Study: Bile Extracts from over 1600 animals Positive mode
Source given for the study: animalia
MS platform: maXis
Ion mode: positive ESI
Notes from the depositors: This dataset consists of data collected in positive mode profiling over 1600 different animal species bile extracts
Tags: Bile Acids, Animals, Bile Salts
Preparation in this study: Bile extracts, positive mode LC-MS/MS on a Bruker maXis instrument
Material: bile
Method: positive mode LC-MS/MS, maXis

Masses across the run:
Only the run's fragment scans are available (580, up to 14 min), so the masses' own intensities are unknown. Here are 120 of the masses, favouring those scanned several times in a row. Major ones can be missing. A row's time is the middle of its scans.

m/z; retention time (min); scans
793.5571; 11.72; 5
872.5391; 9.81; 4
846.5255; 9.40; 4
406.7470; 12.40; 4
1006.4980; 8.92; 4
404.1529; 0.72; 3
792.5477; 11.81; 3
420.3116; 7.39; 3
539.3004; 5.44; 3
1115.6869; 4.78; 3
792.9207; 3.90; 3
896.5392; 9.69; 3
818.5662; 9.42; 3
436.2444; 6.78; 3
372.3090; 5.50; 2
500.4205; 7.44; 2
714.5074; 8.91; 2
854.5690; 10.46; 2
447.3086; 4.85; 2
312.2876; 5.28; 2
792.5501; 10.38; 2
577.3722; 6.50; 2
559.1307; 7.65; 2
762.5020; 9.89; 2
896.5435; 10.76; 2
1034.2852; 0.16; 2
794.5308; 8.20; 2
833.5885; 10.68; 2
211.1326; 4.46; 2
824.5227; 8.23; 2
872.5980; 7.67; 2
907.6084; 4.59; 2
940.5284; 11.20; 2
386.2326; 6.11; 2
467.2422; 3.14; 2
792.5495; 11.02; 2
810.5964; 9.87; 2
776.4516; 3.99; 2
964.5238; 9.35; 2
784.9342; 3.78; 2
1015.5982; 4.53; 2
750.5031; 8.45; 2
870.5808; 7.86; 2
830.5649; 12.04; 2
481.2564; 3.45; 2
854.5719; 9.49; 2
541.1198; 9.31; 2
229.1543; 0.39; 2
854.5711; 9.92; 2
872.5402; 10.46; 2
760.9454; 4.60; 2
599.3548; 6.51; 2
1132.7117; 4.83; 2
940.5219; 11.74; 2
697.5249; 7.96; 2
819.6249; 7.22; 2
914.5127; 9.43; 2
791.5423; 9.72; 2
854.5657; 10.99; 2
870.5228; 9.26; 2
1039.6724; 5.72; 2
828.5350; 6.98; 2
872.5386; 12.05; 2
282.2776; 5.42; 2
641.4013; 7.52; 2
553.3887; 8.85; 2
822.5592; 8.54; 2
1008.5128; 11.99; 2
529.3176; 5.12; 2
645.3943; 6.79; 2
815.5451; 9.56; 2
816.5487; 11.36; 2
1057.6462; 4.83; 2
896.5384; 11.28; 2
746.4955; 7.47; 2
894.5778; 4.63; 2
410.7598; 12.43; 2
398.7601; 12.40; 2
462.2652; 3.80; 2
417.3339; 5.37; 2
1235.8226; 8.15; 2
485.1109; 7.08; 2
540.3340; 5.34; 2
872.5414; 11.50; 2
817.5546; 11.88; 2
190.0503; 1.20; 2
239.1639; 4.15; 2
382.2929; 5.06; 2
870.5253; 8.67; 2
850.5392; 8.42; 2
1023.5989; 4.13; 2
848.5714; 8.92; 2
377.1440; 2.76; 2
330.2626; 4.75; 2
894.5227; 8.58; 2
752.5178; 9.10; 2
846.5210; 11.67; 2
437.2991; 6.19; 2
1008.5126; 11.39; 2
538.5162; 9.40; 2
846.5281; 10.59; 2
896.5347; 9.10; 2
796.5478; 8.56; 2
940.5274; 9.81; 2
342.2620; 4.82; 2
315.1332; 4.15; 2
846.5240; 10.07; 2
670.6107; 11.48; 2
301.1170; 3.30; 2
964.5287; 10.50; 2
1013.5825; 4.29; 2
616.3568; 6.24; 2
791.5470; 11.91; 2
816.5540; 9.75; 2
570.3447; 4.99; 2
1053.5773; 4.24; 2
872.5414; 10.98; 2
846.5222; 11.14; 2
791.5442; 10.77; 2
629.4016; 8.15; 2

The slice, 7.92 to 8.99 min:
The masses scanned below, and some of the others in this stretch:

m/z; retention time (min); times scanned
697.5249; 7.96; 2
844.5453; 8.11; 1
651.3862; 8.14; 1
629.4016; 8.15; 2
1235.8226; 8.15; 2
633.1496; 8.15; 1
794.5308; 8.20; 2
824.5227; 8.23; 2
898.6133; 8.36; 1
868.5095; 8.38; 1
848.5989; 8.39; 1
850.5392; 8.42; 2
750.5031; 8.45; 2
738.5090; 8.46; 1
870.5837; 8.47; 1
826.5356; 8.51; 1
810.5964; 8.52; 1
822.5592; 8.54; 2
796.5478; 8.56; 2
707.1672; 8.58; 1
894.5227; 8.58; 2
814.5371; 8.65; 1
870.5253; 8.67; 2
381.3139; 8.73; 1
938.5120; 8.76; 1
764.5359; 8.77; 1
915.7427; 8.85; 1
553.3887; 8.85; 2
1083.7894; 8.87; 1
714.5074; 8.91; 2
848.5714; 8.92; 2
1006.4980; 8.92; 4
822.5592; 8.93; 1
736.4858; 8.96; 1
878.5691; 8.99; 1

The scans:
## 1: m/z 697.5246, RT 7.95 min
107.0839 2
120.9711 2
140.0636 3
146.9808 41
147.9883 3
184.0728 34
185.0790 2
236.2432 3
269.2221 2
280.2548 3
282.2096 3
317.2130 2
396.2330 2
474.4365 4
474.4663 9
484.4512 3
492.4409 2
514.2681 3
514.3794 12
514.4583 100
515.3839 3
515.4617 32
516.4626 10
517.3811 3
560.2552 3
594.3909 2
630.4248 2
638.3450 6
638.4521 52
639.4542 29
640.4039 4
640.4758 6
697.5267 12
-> C37H75N2NaO6P+; most likely C37H75N2O6P as [M+Na]+. No structure assigned. Confidence 0.96.
Peaks: 638.4521 = C34H66NNaO6P+ (C3H9N lost); 697.5267 = C37H75N2NaO6P+ precursor

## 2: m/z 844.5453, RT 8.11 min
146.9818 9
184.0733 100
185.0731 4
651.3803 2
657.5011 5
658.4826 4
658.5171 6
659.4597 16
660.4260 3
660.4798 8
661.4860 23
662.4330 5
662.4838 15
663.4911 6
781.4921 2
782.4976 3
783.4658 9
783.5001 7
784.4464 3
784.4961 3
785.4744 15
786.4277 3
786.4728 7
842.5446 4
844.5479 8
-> Best ion formula, uncertain: C46H80NNaO9P+. This ion alone may not settle the call. Confidence 0.78.
Peaks: 146.9818 = C2H5NaO4P+; 785.4744 = C43H71NaO9P+ (C3H9N lost); 844.5479 = C46H80NNaO9P+ precursor

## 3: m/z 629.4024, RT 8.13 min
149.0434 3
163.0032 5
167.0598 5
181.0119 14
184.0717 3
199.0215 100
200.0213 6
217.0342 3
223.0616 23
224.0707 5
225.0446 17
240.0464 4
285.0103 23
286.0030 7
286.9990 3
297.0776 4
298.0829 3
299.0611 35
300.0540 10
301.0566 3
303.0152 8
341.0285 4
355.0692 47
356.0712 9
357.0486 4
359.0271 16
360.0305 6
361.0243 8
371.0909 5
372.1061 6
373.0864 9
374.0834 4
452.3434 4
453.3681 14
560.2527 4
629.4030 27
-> Likely siloxane background ion. Confidence 0.95.

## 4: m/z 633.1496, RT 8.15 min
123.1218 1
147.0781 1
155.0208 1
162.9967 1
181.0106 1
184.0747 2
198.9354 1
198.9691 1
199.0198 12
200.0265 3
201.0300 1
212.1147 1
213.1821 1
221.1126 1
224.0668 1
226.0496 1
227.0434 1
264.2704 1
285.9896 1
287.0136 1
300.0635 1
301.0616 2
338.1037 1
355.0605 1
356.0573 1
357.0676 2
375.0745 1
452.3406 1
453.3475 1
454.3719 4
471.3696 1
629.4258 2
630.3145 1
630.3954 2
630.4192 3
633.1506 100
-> Likely siloxane background ion. A better scan would help confirm this. Confidence 0.93.

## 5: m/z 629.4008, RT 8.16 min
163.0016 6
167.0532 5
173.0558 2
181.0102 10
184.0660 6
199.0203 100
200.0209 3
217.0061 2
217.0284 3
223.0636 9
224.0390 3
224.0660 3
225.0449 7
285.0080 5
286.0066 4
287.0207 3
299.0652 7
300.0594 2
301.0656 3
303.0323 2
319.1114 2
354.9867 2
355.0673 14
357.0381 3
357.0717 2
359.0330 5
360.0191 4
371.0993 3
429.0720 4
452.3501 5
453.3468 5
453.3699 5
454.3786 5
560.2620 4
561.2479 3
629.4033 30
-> Best ion formula, uncertain: C35H58NaO8+. Confidence 0.76.
Peaks: 181.0102 = C6H6NaO5+; 199.0203 = C6H8NaO6+; 453.3699 = C29H50NaO2+; 629.4033 = C35H58NaO8+ precursor

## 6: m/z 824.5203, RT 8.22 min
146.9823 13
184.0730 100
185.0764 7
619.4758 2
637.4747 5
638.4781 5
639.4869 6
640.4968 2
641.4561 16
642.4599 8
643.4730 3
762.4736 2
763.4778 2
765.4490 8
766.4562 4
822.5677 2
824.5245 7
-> Best ion formula, uncertain: C46H76NNaO8P+. Confidence 0.87. Class: Glycerophospholipids.
Peaks: 146.9823 = C2H5NaO4P+; 765.4490 = C43H67NaO8P+ (C3H9N lost); 824.5245 = C46H76NNaO8P+ precursor

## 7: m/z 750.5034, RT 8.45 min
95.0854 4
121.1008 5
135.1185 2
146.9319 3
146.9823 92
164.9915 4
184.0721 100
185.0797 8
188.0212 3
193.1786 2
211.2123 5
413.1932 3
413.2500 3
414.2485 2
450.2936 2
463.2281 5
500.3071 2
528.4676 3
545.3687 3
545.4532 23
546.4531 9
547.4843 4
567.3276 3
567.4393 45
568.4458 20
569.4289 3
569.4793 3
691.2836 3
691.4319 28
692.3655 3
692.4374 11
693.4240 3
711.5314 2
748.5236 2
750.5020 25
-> The ion is C40H74NNaO8P+. Confidence 0.96. Class: Glycerophospholipids.
Peaks: 121.1008 = C9H13+; 146.9823 = C2H5NaO4P+; 164.9915 = C2H7NaO5P+; 185.0797 = C9H13O4+; 546.4531 = C34H60NO4+; 691.4319 = C37H65NaO8P+ (C3H9N lost); 750.5020 = C40H74NNaO8P+ precursor

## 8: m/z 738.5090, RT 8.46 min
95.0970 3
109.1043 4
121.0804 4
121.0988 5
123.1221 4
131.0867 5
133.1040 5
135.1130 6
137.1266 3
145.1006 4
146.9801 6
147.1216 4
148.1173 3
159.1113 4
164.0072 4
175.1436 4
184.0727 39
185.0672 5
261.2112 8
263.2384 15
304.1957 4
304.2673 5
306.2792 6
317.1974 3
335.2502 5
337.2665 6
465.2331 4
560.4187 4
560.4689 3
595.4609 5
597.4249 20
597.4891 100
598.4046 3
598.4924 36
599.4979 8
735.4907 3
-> The ion is C41H73NO8P+. Confidence 1.00. Class: Glycerophospholipids.
Peaks: 306.2792 = C20H36NO+; 597.4249 = C34H62O6P+; 597.4891 = C39H65O4+

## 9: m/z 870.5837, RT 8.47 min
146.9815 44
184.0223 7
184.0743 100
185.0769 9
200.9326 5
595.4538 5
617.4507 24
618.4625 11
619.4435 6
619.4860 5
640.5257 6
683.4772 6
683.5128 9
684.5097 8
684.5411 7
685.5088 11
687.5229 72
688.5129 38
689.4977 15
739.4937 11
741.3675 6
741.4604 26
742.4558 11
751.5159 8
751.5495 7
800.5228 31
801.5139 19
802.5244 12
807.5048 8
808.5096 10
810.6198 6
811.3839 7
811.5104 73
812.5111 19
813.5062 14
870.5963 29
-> Precursor loses C3H9N to 811.5104, C5H8 to 802.5244.

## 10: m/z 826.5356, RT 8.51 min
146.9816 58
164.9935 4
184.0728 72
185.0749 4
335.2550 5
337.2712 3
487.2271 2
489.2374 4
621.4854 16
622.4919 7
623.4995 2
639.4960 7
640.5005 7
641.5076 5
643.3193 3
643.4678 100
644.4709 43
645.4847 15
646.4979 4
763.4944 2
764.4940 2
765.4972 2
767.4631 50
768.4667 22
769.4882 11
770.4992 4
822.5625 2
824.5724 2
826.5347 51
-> C46H78NNaO8P+; most likely C46H78NO8P as [M+Na]+. No structure assigned. Confidence 0.95. Class: Glycerophospholipids.
Peaks: 146.9816 = C2H5NaO4P+; 767.4631 = C43H69NaO8P+ (C3H9N lost); 826.5347 = C46H78NNaO8P+ precursor

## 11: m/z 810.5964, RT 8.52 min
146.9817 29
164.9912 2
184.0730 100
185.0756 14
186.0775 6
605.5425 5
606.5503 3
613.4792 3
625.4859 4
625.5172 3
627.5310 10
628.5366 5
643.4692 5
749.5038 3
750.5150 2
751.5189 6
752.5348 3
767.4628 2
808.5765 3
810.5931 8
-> C46H85NO8P+; most likely C46H84NO8P as [M+H]+. No structure assigned. Confidence 0.90. Class: Glycerophospholipids.
Peaks: 627.5310 = C41H71O4+; 643.4692 = C36H68O7P+; 810.5931 = C46H85NO8P+ precursor

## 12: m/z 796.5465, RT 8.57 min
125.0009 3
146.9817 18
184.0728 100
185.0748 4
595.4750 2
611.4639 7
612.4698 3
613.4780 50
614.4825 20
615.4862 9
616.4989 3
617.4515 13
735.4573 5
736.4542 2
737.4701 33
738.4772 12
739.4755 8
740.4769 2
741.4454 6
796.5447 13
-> Best ion formula, uncertain: C42H80NNaO9P+. Confidence 0.64.
Peaks: 146.9817 = C2H5NaO4P+; 737.4701 = C39H71NaO9P+ (C3H9N lost); 738.4772 = C39H72NaO9P+•; 796.5447 = C42H80NNaO9P+ precursor

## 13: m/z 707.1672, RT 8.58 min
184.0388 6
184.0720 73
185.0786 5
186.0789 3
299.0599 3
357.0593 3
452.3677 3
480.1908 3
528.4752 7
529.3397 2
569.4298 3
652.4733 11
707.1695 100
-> Likely siloxane background ion. A better scan would help confirm this. Confidence 0.93.

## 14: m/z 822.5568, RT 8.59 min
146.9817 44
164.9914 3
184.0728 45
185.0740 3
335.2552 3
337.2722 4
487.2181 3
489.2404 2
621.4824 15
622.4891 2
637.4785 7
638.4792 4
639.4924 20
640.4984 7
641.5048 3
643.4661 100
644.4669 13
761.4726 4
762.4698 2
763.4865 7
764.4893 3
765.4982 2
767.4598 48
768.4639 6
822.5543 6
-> Likely the lipid PC 38:6;O (C46H80NO9P, [M+H]+). Confidence 0.81.
Peaks: 337.2722 = C21H37O3+; 638.4792 = C40H64NO5+; 763.4865 = C43H72O9P+ (C3H9N lost)

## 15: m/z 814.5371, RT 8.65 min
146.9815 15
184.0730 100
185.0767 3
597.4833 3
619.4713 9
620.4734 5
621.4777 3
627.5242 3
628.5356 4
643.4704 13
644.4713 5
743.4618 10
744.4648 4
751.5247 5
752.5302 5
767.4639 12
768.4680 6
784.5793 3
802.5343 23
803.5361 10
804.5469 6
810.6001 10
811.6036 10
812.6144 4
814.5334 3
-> Best ion formula, uncertain: C45H78NNaO8P+. This ion alone may not settle the call. Confidence 0.60.
Peaks: 146.9815 = C2H5NaO4P+; 620.4734 = C35H68NNaO4P+; 743.4618 = C41H69NaO8P+ (C4H9N lost); 752.5302 = C44H76NNaO5P+ (CH2O3 lost); 814.5334 = C45H78NNaO8P+ precursor

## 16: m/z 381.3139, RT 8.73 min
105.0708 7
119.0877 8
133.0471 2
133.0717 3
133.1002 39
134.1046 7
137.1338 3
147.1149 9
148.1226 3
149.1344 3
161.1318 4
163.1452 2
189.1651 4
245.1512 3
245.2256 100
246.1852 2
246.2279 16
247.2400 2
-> Tentative formulas, best first: C27H41O+, score 0.75. Assuming C27H41O+: assigned ions: 245.2256 C18H29+, 161.1318 C12H17+, 133.1002 C10H13+, 105.0708 C8H9+.

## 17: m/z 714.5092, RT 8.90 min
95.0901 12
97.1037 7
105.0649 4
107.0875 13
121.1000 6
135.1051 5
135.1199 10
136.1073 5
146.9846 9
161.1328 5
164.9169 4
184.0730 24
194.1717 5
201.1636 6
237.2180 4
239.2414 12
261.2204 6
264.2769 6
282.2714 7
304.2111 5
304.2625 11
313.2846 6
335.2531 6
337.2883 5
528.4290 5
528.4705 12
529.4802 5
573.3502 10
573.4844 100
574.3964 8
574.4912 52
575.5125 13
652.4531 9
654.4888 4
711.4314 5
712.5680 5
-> Best ion formula, uncertain: C39H73NO8P+. Confidence 0.64. Class: Glycerophospholipids.
Peaks: 121.1000 = C9H13+; 146.9846 = C4H4O4P+; 161.1328 = C12H17+; 201.1636 = C15H21+; 261.2204 = C18H29O+; 304.2111 = C15H30NO5+; 304.2625 = C20H34NO+; 529.4802 = C32H65O5+; 573.3502 = C30H54O8P+; 573.4844 = C37H65O4+; 574.4912 = C33H69NO4P+

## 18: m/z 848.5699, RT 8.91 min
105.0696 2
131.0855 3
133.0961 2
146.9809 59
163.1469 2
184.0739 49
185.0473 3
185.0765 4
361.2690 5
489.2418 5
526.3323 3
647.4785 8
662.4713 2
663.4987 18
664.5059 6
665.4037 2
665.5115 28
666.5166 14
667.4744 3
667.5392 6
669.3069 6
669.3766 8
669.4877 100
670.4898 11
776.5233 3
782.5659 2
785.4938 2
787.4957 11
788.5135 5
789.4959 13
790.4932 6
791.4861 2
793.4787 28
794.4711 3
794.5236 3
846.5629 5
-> A weak lead: PC 40:7;O, C48H82NO9P, [M+H]+. A better scan would help confirm this. Confidence 0.63.
Peaks: 489.2418 = C27H38O6P+; 647.4785 = C39H68O5P+

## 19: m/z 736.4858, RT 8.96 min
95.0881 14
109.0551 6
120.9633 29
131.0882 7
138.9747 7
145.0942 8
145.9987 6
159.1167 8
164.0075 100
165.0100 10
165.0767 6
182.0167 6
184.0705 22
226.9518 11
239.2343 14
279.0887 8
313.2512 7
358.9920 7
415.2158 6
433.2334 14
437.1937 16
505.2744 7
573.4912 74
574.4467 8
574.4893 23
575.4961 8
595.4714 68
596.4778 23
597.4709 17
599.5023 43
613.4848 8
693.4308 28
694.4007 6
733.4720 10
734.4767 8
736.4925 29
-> The ion is C39H72NNaO8P+. Confidence 0.99. Class: Glycerophospholipids.
Peaks: 145.9987 = C4H5NO3P+; 159.1167 = C12H15+; 164.0075 = C2H8NNaO4P+; 437.1937 = C20H33NNaO6P+•; 693.4308 = C36H65NNaO8P+•; 736.4925 = C39H72NNaO8P+ precursor

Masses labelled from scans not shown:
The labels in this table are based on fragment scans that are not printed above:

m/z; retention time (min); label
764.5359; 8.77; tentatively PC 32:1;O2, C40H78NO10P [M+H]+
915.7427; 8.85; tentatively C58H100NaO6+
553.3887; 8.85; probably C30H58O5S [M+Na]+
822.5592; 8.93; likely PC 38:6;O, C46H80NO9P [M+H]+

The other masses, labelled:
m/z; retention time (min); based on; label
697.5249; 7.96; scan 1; probably C37H75N2O6P [M+Na]+
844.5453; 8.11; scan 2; tentatively C46H80NNaO9P+
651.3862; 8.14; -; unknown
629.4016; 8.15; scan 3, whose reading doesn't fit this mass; unknown
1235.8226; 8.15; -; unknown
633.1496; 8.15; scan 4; probably a siloxane background ion
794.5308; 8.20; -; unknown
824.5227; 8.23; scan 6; tentatively C46H76NNaO8P+
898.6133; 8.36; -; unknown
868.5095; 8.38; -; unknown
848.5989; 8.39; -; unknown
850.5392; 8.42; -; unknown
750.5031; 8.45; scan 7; C40H74NNaO8P+
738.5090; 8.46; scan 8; C41H73NO8P+
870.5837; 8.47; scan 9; unknown
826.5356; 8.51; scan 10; probably C46H78NO8P [M+Na]+
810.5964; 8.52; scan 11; probably C46H84NO8P [M+H]+
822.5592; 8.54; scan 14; likely PC 38:6;O, C46H80NO9P [M+H]+
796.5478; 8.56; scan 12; tentatively C42H80NNaO9P+
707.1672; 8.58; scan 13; probably a siloxane background ion
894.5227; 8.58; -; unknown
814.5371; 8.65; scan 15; tentatively C45H78NNaO8P+
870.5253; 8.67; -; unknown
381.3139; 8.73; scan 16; unknown
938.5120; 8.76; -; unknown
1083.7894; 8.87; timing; probably [2M+Na]+ of the molecule that gives 553.3887 (C30H58O5S)
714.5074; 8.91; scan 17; tentatively C39H73NO8P+
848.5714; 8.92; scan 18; tentatively PC 40:7;O, C48H82NO9P [M+H]+
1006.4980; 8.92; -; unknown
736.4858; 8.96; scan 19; C39H72NNaO8P+
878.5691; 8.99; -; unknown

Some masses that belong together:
- At 8.85 min, 2 masses probably come from one molecule, C30H58O5S: 553.3887 [M+Na]+ and 1083.7894 [2M+Na]+.